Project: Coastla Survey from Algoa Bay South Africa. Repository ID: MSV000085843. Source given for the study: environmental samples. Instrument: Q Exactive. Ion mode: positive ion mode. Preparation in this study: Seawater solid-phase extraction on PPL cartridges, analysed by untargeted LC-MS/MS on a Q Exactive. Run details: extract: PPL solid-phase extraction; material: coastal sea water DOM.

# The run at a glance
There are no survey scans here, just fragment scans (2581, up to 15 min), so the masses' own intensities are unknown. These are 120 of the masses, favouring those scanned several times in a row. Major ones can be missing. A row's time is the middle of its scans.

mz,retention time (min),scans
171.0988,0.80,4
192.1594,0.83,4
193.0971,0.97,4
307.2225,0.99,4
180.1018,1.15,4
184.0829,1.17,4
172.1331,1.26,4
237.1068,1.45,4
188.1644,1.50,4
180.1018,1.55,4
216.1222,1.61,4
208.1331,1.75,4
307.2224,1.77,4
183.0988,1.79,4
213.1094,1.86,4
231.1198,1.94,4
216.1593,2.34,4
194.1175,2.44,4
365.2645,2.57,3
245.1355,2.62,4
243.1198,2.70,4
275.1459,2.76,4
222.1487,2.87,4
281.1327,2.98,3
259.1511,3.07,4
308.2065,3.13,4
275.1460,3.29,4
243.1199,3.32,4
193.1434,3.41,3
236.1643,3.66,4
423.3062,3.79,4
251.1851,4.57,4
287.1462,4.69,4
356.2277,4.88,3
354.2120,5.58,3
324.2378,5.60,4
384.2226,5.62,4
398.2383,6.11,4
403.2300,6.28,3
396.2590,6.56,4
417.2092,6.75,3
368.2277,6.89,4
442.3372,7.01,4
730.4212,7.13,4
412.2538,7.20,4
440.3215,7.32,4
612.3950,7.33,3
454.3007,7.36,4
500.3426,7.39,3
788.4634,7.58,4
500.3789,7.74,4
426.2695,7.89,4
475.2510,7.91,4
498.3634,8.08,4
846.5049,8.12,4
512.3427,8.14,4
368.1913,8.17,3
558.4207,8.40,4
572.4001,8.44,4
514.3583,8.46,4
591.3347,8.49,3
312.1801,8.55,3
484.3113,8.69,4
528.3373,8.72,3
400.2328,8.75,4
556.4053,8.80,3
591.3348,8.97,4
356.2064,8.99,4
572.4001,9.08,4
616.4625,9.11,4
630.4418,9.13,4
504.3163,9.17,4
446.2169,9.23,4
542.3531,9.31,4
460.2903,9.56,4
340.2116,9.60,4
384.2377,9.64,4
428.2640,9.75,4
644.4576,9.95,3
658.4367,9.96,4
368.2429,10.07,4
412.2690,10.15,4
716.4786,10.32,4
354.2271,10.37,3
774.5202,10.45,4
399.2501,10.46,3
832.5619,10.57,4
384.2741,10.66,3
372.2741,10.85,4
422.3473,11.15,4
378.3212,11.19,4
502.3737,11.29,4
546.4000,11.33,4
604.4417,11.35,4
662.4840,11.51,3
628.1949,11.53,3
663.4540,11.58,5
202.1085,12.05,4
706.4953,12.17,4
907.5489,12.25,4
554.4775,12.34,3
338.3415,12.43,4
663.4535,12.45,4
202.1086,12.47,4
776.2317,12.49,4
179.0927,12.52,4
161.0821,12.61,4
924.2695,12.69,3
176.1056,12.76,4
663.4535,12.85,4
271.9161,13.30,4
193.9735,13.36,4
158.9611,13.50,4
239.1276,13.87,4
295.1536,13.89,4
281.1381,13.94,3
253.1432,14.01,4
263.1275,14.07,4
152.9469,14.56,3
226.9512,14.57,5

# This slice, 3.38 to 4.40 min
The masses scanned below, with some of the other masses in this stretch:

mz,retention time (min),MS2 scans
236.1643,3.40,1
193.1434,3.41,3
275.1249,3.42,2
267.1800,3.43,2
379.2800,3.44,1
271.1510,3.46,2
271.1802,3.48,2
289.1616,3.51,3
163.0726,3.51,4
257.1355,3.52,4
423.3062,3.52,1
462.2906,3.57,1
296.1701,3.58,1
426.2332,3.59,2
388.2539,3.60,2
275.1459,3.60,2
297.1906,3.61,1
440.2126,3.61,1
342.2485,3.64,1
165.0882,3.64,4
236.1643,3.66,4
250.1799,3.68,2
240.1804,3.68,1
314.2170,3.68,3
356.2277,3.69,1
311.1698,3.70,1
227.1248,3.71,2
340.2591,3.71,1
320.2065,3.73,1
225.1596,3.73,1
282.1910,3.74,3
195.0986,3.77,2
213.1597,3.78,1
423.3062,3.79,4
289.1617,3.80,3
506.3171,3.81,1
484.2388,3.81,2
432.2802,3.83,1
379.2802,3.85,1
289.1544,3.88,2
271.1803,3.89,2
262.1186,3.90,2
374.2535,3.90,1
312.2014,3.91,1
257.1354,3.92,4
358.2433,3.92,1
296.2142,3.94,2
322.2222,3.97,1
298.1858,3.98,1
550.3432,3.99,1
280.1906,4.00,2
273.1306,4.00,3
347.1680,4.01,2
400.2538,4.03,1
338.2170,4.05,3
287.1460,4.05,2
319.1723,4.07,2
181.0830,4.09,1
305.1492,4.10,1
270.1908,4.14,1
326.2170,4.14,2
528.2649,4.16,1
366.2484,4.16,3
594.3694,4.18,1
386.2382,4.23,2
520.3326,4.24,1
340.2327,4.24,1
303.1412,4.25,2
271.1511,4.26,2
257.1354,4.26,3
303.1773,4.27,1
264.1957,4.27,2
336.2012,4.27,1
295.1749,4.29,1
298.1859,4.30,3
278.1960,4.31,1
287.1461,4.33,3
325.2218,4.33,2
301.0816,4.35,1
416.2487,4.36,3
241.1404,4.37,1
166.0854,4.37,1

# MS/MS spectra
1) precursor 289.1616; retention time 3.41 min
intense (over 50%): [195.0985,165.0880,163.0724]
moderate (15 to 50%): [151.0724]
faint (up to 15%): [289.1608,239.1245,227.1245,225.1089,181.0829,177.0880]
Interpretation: Ion formula C12H26NaO6+; adduct and structure open. Another ion of the same compound would help confirm this. Some main peaks are unassigned, so the spectrum may be mixed.

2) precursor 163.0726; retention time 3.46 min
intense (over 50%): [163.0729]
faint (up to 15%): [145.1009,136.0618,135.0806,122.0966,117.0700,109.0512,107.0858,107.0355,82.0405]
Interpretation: The ion at 82.0405 would be the monomer if this is a proton-bound dimer. Mass differences fit HCN to 136.0618. Low-mass fragments fit 136.0618 C5H6N5+, 109.0512 C4H5N4+, 107.0858 C8H11+, 107.0355 C4H3N4+. No confident formula. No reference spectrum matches.

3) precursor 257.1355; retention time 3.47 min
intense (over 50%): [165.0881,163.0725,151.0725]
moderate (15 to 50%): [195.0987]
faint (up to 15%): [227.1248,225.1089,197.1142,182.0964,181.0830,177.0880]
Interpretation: Tentative composition C9H17N6O3+. (p = 0.64).
Structure candidates for C9H16N6O3 [M+H]+, most likely first: 0.11 COCNc1nc(NCC=O)nc(NCOC)n1; 0.05 N-[4,6-bis(methoxymethylamino)-1,3,5-triazin-2-yl]acetamide, COCNc1nc(NCOC)nc(NC(C)=O)n1; 0.84 not listed
Peaks: 163.0725 C6H7N6+; 165.0881 C6H9N6+ (C3H8O3 lost); 181.0830 C6H9N6O+ (C3H8O2 lost); 195.0987 C7H11N6O+ (C2H6O2 lost)

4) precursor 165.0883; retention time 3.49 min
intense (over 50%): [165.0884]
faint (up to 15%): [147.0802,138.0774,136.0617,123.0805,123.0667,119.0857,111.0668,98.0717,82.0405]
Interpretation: Tentative composition C6H9N6+. (p = 0.67).
Peaks: 82.0405 C3H4N3+ (C3H5N3 lost); 98.0717 C4H8N3+ (C2HN3 lost); 111.0668 C4H7N4+ (C2H2N2 lost); 123.0667 C5H7N4+ (CH2N2 lost); 136.0617 C5H6N5+ (CH3N lost); 138.0774 C5H8N5+ (HCN lost); 165.0884 C6H9N6+ (precursor)

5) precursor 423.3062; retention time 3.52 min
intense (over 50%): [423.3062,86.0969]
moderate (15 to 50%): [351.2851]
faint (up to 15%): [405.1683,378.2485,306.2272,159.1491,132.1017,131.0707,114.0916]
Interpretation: Mass differences fit C2H7N to 378.2485. Low-mass fragments fit 114.0916 C6H12NO+, 86.0969 C5H12N+. Candidate ion formulas, none certain: C20H43N2O7+ 0.45. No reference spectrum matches.

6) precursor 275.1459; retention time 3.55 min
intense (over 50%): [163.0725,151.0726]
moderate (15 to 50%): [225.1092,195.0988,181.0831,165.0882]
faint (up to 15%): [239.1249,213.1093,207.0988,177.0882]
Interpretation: Tentative composition C9H19N6O4+. (p = 0.61).
Structure candidates for C9H18N6O4 [M+H]+, most likely first: 0.09 COCN(CO)c1nc(N)nc(N(CO)COC)n1 (in silico); 0.07 COCN(COC)c1nc(N)nc(N(CO)CO)n1; 0.04 COCNc1nc(NCOC)nc(N(CO)CO)n1; 0.80 not listed
Peaks: 163.0725 C6H7N6+; 165.0882 C6H9N6+; 177.0882 C7H9N6+; 181.0831 C6H9N6O+; 195.0988 C7H11N6O+; 207.0988 C8H11N6O+; 213.1093 C7H13N6O2+ (C2H6O2 lost); 225.1092 C8H13N6O2+; 239.1249 C9H15N6O2+ (2 H2O lost)

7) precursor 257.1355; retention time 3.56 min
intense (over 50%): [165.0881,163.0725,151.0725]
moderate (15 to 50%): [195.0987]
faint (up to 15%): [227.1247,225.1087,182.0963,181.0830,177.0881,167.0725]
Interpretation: Tentative composition C9H17N6O3+. (p = 0.64).
Structure candidates for C9H16N6O3 [M+H]+, most likely first: 0.11 COCNc1nc(NCC=O)nc(NCOC)n1; 0.05 N-[4,6-bis(methoxymethylamino)-1,3,5-triazin-2-yl]acetamide, COCNc1nc(NCOC)nc(NC(C)=O)n1; 0.84 not listed
Peaks: 163.0725 C6H7N6+; 165.0881 C6H9N6+ (C3H8O3 lost); 181.0830 C6H9N6O+ (C3H8O2 lost); 195.0987 C7H11N6O+ (C2H6O2 lost)

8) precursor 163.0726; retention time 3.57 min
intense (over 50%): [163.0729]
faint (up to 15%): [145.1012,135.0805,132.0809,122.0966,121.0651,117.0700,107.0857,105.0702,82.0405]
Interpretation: Low-mass fragments fit 121.0651 C8H9O+, 107.0857 C8H11+, 82.0405 C3H4N3+. No confident formula. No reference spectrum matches.

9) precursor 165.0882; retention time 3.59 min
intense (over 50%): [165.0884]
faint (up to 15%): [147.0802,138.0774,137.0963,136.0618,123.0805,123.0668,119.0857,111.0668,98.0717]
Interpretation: Tentative composition C6H9N6+. (p = 0.67).
Peaks: 98.0717 C4H8N3+ (C2HN3 lost); 111.0668 C4H7N4+ (C2H2N2 lost); 123.0668 C5H7N4+ (CH2N2 lost); 136.0618 C5H6N5+ (CH3N lost); 138.0774 C5H8N5+ (HCN lost); 165.0884 C6H9N6+ (precursor)

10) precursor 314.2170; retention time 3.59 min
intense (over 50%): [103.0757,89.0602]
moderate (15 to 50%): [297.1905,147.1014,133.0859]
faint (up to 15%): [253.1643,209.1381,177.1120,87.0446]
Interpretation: Likely hexaethylene glycol monomethyl ether, COCCOCCOCCOCCOCCOCCO (C13H28O7, [M+NH4]+). (p = 0.80). Class: Organooxygen compounds.
Structure candidates for C13H28O7 [M+NH4]+, most likely first: 0.80 hexaethylene glycol monomethyl ether, COCCOCCOCCOCCOCCOCCO; 0.20 not listed
Peaks: 89.0602 C4H9O2+; 103.0757 C5H11O2+ (piece *CCOCCOC); 133.0859 C6H13O3+; 147.1014 C7H15O3+ (piece *CCOCCOCCOC); 297.1905 C13H29O7+ (NH3 lost)

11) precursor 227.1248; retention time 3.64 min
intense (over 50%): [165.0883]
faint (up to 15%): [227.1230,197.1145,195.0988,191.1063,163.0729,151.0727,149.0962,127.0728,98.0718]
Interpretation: Tentative composition C8H15N6O2+. Another ion of the same compound would help confirm this. (p = 0.57).
Peaks: 165.0883 C6H9N6+ (C2H6O2 lost); 195.0988 C7H11N6O+ (CH4O lost); 227.1230 C8H15N6O2+ (precursor)

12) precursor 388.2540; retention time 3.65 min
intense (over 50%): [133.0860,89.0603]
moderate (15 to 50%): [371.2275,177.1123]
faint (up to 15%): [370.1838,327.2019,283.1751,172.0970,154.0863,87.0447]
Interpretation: Likely Octaethylene glycol, OCCOCCOCCOCCOCCOCCOCCOCCO (C16H34O9, [M+NH4]+). (p = 0.88). Class: Organooxygen compounds.
Structure candidates for C16H34O9 [M+NH4]+, most likely first: 0.88 Octaethylene glycol, OCCOCCOCCOCCOCCOCCOCCOCCO; 0.12 not listed
Peaks: 87.0447 C4H7O2+; 89.0603 C4H9O2+ (piece *CCOCCO); 133.0860 C6H13O3+ (piece *CCOCCOCCO); 154.0863 C8H12NO2+; 172.0970 C8H14NO3+; 177.1123 C8H17O4+ (piece *CCOCCOCCOCCO); 371.2275 C16H35O9+ (NH3 lost)

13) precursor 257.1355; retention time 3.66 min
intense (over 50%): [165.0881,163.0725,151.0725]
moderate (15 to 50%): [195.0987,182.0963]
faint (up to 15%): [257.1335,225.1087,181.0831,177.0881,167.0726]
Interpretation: Tentative composition C9H17N6O3+. (p = 0.64).
Structure candidates for C9H16N6O3 [M+H]+, most likely first: 0.11 COCNc1nc(NCC=O)nc(NCOC)n1; 0.05 N-[4,6-bis(methoxymethylamino)-1,3,5-triazin-2-yl]acetamide, COCNc1nc(NCOC)nc(NC(C)=O)n1; 0.84 not listed
Peaks: 163.0725 C6H7N6+; 165.0881 C6H9N6+ (C3H8O3 lost); 181.0831 C6H9N6O+ (C3H8O2 lost); 195.0987 C7H11N6O+ (C2H6O2 lost); 225.1087 C8H13N6O2+ (CH4O lost); 257.1335 C9H17N6O3+ (precursor)

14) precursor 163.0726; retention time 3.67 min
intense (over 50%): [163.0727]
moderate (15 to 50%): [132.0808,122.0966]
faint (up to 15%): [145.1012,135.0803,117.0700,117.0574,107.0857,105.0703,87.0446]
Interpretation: Low-mass fragments fit 107.0857 C8H11+. No confident formula. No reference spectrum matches.

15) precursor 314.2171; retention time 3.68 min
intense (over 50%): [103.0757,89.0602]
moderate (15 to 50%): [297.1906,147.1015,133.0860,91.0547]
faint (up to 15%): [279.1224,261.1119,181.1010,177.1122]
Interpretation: [M+NH4]+ of C13H28O7; a weak lead is hexaethylene glycol monomethyl ether, COCCOCCOCCOCCOCCOCCO or something close to it. (p = 0.51).
Structure candidates for C13H28O7 [M+NH4]+, most likely first: 0.23 hexaethylene glycol monomethyl ether, COCCOCCOCCOCCOCCOCCO; 0.77 not listed
Peaks: 89.0602 C4H9O2+; 91.0547 C7H7+; 103.0757 C5H11O2+; 133.0860 C6H13O3+; 147.1015 C7H15O3+; 297.1906 C13H29O7+ (NH3 lost)

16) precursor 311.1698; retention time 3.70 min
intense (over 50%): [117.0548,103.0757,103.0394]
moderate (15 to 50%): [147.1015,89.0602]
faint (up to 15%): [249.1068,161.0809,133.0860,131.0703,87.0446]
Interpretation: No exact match. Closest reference: 2,5,8,11,14-Pentaoxahexadecan-16-ol, COCCOCCOCCOCCOCCO ([M+H]+ 253.1646), shifted by +58.0055 (+C2H2O2). Formula C13H26O8, [M+H]+.
Peaks: 87.0446 C4H7O2+; 89.0602 C4H9O2+; 103.0394 C4H7O3+; 103.0757 C5H11O2+; 117.0548 C5H9O3+; 133.0860 C6H13O3+; 147.1015 C7H15O3+; 161.0809 C7H13O4+

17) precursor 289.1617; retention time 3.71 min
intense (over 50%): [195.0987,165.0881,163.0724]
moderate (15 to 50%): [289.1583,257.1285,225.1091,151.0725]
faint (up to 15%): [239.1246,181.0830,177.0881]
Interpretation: Likely formula C10H20N6O4 ([M+H]+, ion C10H21N6O4+).

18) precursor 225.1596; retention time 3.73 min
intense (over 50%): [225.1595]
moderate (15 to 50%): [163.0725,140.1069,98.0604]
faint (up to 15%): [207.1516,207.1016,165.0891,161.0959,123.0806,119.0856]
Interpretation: Tentative composition C12H21N2O2+. Another ion of the same compound would help confirm this. (p = 0.77).
Peaks: 98.0604 C5H8NO+; 119.0856 C9H11+; 123.0806 C8H11O+; 140.1069 C8H14NO+ (C4H7NO lost); 161.0959 C11H13O+; 225.1595 C12H21N2O2+ (precursor)

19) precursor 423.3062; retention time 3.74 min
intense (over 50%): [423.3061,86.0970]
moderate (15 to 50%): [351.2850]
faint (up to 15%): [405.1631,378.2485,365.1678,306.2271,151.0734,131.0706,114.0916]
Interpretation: Mass differences fit C2H7N to 378.2485. Low-mass fragments fit 114.0916 C6H12NO+. No confident formula. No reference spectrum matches.

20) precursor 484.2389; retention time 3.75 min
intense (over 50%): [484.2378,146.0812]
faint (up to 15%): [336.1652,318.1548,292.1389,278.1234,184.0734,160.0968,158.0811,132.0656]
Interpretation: Likely formula C20H37NO12 ([M+H]+, ion C20H38NO12+). A better scan would help confirm this. (p = 0.88).
Peaks: 132.0656 C5H10NO3+; 146.0812 C6H12NO3+; 158.0811 C7H12NO3+; 160.0968 C7H14NO3+; 278.1234 C11H20NO7+; 292.1389 C12H22NO7+; 318.1548 C14H24NO7+; 336.1652 C14H26NO8+; 484.2378 C20H38NO12+ (precursor)

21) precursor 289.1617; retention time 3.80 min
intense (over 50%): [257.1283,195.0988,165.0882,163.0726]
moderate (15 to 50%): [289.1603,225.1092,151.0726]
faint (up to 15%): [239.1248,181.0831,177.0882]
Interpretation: Likely formula C10H20N6O4 ([M+H]+, ion C10H21N6O4+).

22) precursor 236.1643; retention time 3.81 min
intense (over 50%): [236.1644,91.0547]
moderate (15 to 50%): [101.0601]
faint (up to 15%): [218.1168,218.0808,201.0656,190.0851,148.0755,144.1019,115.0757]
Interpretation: Ion formula C14H22NO2+; adduct and structure open. (p = 0.99).
Structure candidates, most likely first: 0.24 benzyl-(4-methoxy-4-oxobutyl)-dimethylazanium, COC(=O)CCC[N+](C)(C)Cc1ccccc1 as [M]+; 0.05 5-(1-phenylpropan-2-ylamino)pentanoic acid, CC(Cc1ccccc1)NCCCCC(=O)O as [M+H]+; 0.71 not listed
Peaks: 91.0547 C7H7+; 101.0601 C5H9O2+; 115.0757 C6H11O2+; 144.1019 C7H14NO2+ (C7H8 lost); 148.0755 C9H10NO+ (C5H12O lost); 236.1644 C14H22NO2+ (precursor)

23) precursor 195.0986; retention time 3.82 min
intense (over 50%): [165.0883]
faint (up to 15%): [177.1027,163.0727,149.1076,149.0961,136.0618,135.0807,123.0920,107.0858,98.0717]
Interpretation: Tentative composition C9H16NaO3+. The call may need more than this one scan. (p = 0.57).
Peaks: 163.0727 C8H12NaO2+ (CH4O lost); 165.0883 C8H14NaO2+ (CH2O lost)

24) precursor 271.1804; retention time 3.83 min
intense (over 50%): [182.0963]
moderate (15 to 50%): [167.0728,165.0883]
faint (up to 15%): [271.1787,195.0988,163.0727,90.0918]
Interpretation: Tentatively Doxylamine, CN(C)CCOC(C)(c1ccccc1)c1ccccn1 (C17H22N2O, [M+H]+). (p = 0.70).
Structure candidates for C17H22N2O [M+H]+, most likely first: 0.70 Doxylamine, CN(C)CCOC(C)(c1ccccc1)c1ccccn1; 0.30 not listed
Peaks: 90.0918 C4H12NO+; 167.0728 C12H9N+•; 182.0963 C13H12N+ (C4H11NO lost); 271.1787 C17H23N2O+ (precursor)

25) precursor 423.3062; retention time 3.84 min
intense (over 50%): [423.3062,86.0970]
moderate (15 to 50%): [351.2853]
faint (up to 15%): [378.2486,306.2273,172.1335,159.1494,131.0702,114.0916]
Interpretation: Mass differences fit C2H7N to 378.2486. Low-mass fragments fit 114.0916 C6H12NO+. No confident formula. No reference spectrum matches.

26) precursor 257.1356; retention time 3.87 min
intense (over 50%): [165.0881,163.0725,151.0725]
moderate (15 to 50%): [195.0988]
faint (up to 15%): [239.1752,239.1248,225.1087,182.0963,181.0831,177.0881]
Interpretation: Tentative composition C9H17N6O3+. (p = 0.64).
Structure candidates for C9H16N6O3 [M+H]+, most likely first: 0.11 COCNc1nc(NCC=O)nc(NCOC)n1; 0.05 N-[4,6-bis(methoxymethylamino)-1,3,5-triazin-2-yl]acetamide, COCNc1nc(NCOC)nc(NC(C)=O)n1; 0.84 not listed
Peaks: 163.0725 C6H7N6+; 165.0881 C6H9N6+ (C3H8O3 lost); 177.0881 C7H9N6+; 181.0831 C6H9N6O+ (C3H8O2 lost); 195.0988 C7H11N6O+ (C2H6O2 lost); 225.1087 C8H13N6O2+ (CH4O lost)

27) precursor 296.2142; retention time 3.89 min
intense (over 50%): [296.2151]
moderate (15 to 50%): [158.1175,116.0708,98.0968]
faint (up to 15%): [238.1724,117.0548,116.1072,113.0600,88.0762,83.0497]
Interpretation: Low-mass fragments fit 98.0968 C6H12N+, 88.0762 C4H10NO+. No confident formula. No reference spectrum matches.

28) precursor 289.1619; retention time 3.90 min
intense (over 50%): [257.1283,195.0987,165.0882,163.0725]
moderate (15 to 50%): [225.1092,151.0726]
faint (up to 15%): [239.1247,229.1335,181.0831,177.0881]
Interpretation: Likely formula C10H20N6O4 ([M+H]+, ion C10H21N6O4+).

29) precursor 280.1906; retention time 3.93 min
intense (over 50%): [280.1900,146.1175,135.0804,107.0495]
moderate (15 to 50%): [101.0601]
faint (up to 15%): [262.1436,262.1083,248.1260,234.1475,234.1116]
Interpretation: Likely formula C16H25NO3 ([M+H]+, ion C16H26NO3+). (p = 0.91).
Peaks: 101.0601 C5H9O2+; 107.0495 C7H7O+; 135.0804 C9H11O+; 146.1175 C7H16NO2+; 280.1900 C16H26NO3+ (precursor)

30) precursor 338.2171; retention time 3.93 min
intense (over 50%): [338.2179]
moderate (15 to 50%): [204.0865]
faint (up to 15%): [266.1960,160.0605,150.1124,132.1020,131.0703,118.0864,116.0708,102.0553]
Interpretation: Tentative composition C15H32NO7+. Another ion of the same compound would help confirm this. (p = 0.52).
Peaks: 102.0553 C4H8NO2+; 116.0708 C5H10NO2+; 118.0864 C5H12NO2+; 131.0703 C6H11O3+; 132.1020 C6H14NO2+; 150.1124 C6H16NO3+; 160.0605 C6H10NO4+; 266.1960 C12H28NO5+ (C3H4O2 lost); 338.2179 C15H32NO7+ (precursor)

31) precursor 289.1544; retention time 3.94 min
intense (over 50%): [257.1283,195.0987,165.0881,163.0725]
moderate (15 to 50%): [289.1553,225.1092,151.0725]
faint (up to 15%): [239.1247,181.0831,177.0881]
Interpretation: Ion formula C16H21N2O3+; adduct and structure open. A better scan would help confirm this. Some main peaks are unassigned, so the spectrum may be mixed.

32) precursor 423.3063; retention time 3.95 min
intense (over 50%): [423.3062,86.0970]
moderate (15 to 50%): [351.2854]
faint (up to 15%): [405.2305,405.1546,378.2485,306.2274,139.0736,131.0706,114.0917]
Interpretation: Mass differences fit C2H7N to 378.2485. Low-mass fragments fit 114.0917 C6H12NO+. No confident formula. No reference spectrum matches.

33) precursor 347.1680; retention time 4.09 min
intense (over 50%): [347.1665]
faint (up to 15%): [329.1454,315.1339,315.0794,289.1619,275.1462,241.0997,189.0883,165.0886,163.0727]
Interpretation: Tentative composition C14H28NaO8+. Another ion of the same compound would help confirm this. (p = 0.71).
Peaks: 165.0886 C8H14NaO2+; 275.1462 C11H24NaO6+ (C3H4O2 lost); 289.1619 C12H26NaO6+ (C2H2O2 lost); 347.1665 C14H28NaO8+ (precursor)

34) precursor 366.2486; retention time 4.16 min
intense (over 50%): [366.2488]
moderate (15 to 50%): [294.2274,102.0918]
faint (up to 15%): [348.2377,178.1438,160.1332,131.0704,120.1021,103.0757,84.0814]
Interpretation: Tentative composition C17H36NO7+. (p = 0.67).
Peaks: 84.0814 C5H10N+; 102.0918 C5H12NO+; 103.0757 C5H11O2+; 120.1021 C5H14NO2+; 131.0704 C6H11O3+; 160.1332 C8H18NO2+; 178.1438 C8H20NO3+; 294.2274 C14H32NO5+ (C3H4O2 lost); 348.2377 C17H34NO6+ (H2O lost); 366.2488 C17H36NO7+ (precursor)

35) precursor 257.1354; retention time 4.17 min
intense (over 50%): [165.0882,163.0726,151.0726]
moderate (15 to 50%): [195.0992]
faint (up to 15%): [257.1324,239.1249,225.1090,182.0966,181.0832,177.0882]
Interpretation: Tentative composition C9H17N6O3+. (p = 0.64).
Structure candidates for C9H16N6O3 [M+H]+, most likely first: 0.11 COCNc1nc(NCC=O)nc(NCOC)n1; 0.05 N-[4,6-bis(methoxymethylamino)-1,3,5-triazin-2-yl]acetamide, COCNc1nc(NCOC)nc(NC(C)=O)n1; 0.84 not listed
Peaks: 163.0726 C6H7N6+; 165.0882 C6H9N6+ (C3H8O3 lost); 177.0882 C7H9N6+; 181.0832 C6H9N6O+ (C3H8O2 lost); 195.0992 C7H11N6O+ (C2H6O2 lost); 225.1090 C8H13N6O2+ (CH4O lost)

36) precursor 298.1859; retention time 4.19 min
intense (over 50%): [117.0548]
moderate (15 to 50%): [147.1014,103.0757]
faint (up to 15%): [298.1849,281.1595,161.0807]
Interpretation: Likely formula C12H24O7 ([M+NH4]+, ion C12H28NO7+). (p = 1.00). Class: Carboxylic acids and derivatives.
Structure candidates for C12H24O7 [M+NH4]+, most likely first: 0.43 COCCOCCOCCOCCOCC(=O)OC; 0.25 COCCOCCOCCOCCOC(=O)COC; 0.32 not listed
Peaks: 103.0757 C5H11O2+; 117.0548 C5H9O3+; 147.1014 C7H15O3+; 161.0807 C7H13O4+; 281.1595 C12H25O7+ (NH3 lost); 298.1849 C12H28NO7+ (precursor)

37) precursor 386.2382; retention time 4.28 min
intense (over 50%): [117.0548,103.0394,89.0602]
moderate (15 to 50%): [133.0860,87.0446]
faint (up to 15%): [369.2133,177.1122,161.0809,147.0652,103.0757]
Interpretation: Likely formula C16H32O9 ([M+NH4]+, ion C16H36NO9+). (p = 0.97).
Structure candidates for C16H32O9 [M+NH4]+, most likely first: 0.18 COC(=O)CCOCCOCCOCCOCCOCCOCCO; 0.04 COCCOCCOCCOCCOCCOCCOCC(=O)OC; 0.03 COCCOCCOCCOCCOCCOCCOCCC(=O)O; 0.75 not listed
Peaks: 87.0446 C4H7O2+; 89.0602 C4H9O2+; 103.0394 C4H7O3+; 103.0757 C5H11O2+; 117.0548 C5H9O3+; 133.0860 C6H13O3+; 147.0652 C6H11O4+; 161.0809 C7H13O4+; 177.1122 C8H17O4+

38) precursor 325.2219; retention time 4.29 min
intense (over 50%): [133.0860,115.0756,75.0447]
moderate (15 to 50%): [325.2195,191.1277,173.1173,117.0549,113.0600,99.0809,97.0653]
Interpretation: Likely formula C15H32O7 ([M+H]+, ion C15H33O7+). (p = 0.94).
Structure candidates for C15H32O7 [M+H]+, most likely first: 0.12 CC(O)COCC(COCC(C)OCC(C)O)OCC(C)O; 0.05 CC(O)COC(C)COCC(O)COC(C)COC(C)CO; 0.83 not listed
Peaks: 75.0447 C3H7O2+; 97.0653 C6H9O+; 99.0809 C6H11O+; 113.0600 C6H9O2+; 115.0756 C6H11O2+; 117.0549 C5H9O3+; 133.0860 C6H13O3+; 173.1173 C9H17O3+; 191.1277 C9H19O4+; 325.2195 C15H33O7+ (precursor)

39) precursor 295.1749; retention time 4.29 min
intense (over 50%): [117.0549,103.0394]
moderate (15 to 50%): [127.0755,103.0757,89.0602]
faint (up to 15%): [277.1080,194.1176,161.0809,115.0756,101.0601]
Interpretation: Likely formula C13H26O7 ([M+H]+, ion C13H27O7+). (p = 0.85).
Peaks: 89.0602 C4H9O2+; 101.0601 C5H9O2+; 103.0394 C4H7O3+; 103.0757 C5H11O2+; 115.0756 C6H11O2+; 117.0549 C5H9O3+; 127.0755 C7H11O2+; 161.0809 C7H13O4+

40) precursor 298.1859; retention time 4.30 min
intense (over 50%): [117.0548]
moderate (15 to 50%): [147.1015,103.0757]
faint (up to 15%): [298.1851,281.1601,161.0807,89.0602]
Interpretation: Likely formula C12H24O7 ([M+NH4]+, ion C12H28NO7+). (p = 1.00). Class: Carboxylic acids and derivatives.
Structure candidates for C12H24O7 [M+NH4]+, most likely first: 0.43 COCCOCCOCCOCCOCC(=O)OC; 0.25 COCCOCCOCCOCCOC(=O)COC; 0.32 not listed
Peaks: 103.0757 C5H11O2+; 117.0548 C5H9O3+; 147.1015 C7H15O3+; 161.0807 C7H13O4+; 281.1601 C12H25O7+ (NH3 lost); 298.1851 C12H28NO7+ (precursor)

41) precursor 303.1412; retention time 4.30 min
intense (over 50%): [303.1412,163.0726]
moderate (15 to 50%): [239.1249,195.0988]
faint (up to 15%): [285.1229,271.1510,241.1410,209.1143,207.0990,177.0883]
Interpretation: Elutes with scan 36, and together they fit one molecule, C12H24O7, as [M+NH4]+ there and [M+Na]+ here. The ion is then C12H24NaO7+.
Peaks: 195.0988 C9H16NaO3+; 209.1143 C10H18NaO3+ (C2H6O4 lost); 239.1249 C11H20NaO4+ (CH2O2 + H2O lost); 303.1412 C12H24NaO7+ (precursor)

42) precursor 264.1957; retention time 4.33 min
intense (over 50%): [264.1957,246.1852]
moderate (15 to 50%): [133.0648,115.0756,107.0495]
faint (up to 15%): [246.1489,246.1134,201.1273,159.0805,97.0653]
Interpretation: Ion formula C16H26NO2+; adduct and structure open. (p = 0.99).
Peaks: 97.0653 C6H9O+; 107.0495 C7H7O+; 115.0756 C6H11O2+; 133.0648 C9H9O+; 201.1273 C14H17O+; 246.1852 C16H24NO+ (H2O lost); 264.1957 C16H26NO2+ (precursor)

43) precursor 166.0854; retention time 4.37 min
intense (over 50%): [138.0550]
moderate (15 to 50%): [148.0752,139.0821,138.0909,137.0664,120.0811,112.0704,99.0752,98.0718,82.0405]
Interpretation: Mass differences fit H2O to 148.0752, CO to 138.0909, C2H4 to 138.0550, CH2O2 to 120.0811. Low-mass fragments fit 138.0909 C8H12NO+, 138.0550 C7H8NO2+, 120.0811 C8H10N+, 98.0718 C4H8N3+. No confident formula. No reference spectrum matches.

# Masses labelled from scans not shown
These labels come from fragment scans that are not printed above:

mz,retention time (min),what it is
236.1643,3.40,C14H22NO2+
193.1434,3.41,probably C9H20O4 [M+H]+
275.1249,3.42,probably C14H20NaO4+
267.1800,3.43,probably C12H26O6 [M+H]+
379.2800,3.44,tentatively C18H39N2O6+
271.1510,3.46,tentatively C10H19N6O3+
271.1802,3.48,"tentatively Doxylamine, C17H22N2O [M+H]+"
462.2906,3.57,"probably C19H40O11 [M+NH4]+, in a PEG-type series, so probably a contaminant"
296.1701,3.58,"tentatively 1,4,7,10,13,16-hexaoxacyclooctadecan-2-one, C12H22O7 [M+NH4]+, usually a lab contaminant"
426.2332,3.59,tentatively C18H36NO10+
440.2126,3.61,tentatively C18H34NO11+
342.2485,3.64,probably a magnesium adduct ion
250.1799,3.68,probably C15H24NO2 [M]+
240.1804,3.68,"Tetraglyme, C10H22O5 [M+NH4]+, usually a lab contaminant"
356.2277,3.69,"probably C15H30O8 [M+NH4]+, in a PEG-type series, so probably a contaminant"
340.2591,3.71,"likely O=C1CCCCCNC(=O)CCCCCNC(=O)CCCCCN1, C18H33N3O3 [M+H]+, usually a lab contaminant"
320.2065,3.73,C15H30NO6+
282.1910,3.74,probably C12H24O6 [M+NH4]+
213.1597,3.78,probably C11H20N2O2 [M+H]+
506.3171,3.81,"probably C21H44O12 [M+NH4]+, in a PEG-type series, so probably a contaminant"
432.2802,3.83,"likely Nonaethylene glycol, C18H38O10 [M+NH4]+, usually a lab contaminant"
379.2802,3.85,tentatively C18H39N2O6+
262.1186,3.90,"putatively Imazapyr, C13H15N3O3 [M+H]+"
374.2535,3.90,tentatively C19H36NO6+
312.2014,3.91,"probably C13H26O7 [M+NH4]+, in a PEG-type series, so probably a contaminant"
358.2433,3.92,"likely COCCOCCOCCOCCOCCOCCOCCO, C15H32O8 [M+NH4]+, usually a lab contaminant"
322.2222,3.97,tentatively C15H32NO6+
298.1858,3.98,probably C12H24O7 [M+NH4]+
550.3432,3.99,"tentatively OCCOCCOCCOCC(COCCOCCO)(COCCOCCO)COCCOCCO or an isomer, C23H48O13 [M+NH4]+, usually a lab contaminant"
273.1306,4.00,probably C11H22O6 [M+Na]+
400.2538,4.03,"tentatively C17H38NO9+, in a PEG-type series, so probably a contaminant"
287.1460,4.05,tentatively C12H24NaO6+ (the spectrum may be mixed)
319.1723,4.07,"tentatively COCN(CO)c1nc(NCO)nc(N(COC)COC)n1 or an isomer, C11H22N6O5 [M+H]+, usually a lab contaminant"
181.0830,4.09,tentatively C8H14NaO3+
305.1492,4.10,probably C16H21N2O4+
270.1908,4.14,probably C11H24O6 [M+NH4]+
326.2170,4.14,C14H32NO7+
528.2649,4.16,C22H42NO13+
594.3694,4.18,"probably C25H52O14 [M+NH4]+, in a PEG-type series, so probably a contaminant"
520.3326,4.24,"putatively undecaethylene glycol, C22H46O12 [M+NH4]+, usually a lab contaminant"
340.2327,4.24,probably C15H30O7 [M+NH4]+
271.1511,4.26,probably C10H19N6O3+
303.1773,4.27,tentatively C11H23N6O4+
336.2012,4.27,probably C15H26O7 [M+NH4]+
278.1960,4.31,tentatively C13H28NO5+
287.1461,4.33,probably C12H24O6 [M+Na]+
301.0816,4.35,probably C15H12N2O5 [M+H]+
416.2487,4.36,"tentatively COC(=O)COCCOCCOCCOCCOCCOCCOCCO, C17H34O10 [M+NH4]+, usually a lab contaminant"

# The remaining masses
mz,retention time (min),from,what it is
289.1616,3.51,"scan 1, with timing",probably [M+Na]+ of the molecule that gives 267.1800 (C12H26O6)
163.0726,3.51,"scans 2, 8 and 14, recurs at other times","unlabelled (perhaps background, or a peak's tail)"
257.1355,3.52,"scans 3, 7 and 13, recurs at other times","tentatively C9H17N6O3+ (perhaps background, or a peak's tail)"
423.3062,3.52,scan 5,unlabelled
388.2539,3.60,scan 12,"likely Octaethylene glycol, C16H34O9 [M+NH4]+, usually a lab contaminant"
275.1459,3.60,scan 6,tentatively C9H19N6O4+
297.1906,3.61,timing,"probably [M+H]+ of the molecule that gives 314.2170 (likely hexaethylene glycol monomethyl ether), usually a lab contaminant"
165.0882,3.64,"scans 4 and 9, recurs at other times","tentatively C6H9N6+ (perhaps background, or a peak's tail)"
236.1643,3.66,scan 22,C14H22NO2+
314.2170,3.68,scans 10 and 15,"likely hexaethylene glycol monomethyl ether, C13H28O7 [M+NH4]+, usually a lab contaminant"
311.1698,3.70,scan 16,probably C13H26O8 [M+H]+
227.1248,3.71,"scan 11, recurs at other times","tentatively C8H15N6O2+ (perhaps background, or a peak's tail)"
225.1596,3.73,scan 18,tentatively C12H21N2O2+
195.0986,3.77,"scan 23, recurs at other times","tentatively C9H16NaO3+ (perhaps background, or a peak's tail)"
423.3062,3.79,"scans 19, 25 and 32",unlabelled
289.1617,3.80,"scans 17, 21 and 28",probably C10H20N6O4 [M+H]+
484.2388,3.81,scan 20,probably C20H37NO12 [M+H]+
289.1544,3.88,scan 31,probably C16H21N2O3+ (the spectrum may be mixed)
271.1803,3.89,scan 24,"tentatively Doxylamine, C17H22N2O [M+H]+"
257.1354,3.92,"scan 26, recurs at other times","tentatively C9H17N6O3+ (perhaps background, or a peak's tail)"
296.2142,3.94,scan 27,unlabelled
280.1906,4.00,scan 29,probably C16H25NO3 [M+H]+
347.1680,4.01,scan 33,tentatively C14H28NaO8+
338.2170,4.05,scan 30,tentatively C15H32NO7+
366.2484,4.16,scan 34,tentatively C17H36NO7+
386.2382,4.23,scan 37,"probably C16H32O9 [M+NH4]+, in a PEG-type series, so probably a contaminant"
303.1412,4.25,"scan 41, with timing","probably [M+Na]+ of the molecule that gives 298.1859 (C12H24O7), in a PEG-type series, so probably a contaminant"
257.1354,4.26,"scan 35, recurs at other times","tentatively C9H17N6O3+ (perhaps background, or a peak's tail)"
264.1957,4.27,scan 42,C16H26NO2+
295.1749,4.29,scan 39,probably C13H26O7 [M+H]+
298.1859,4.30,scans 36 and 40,"probably C12H24O7 [M+NH4]+, in a PEG-type series, so probably a contaminant"
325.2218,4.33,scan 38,probably C15H32O7 [M+H]+
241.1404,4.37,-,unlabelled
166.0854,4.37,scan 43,unlabelled

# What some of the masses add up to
- At 3.43 min, 2 masses probably come from one molecule, C12H26O6: 267.1800 [M+H]+ and 289.1616 [M+Na]+.
- At 3.68 min, 2 masses probably come from one molecule, likely hexaethylene glycol monomethyl ether (C13H28O7), usually a lab contaminant: 314.2170 [M+NH4]+ and 297.1906 [M+H]+.
- At 4.30 min, 2 masses probably come from one molecule, C12H24O7, in a PEG-type series, so probably a contaminant: 298.1859 [M+NH4]+ and 303.1412 [M+Na]+.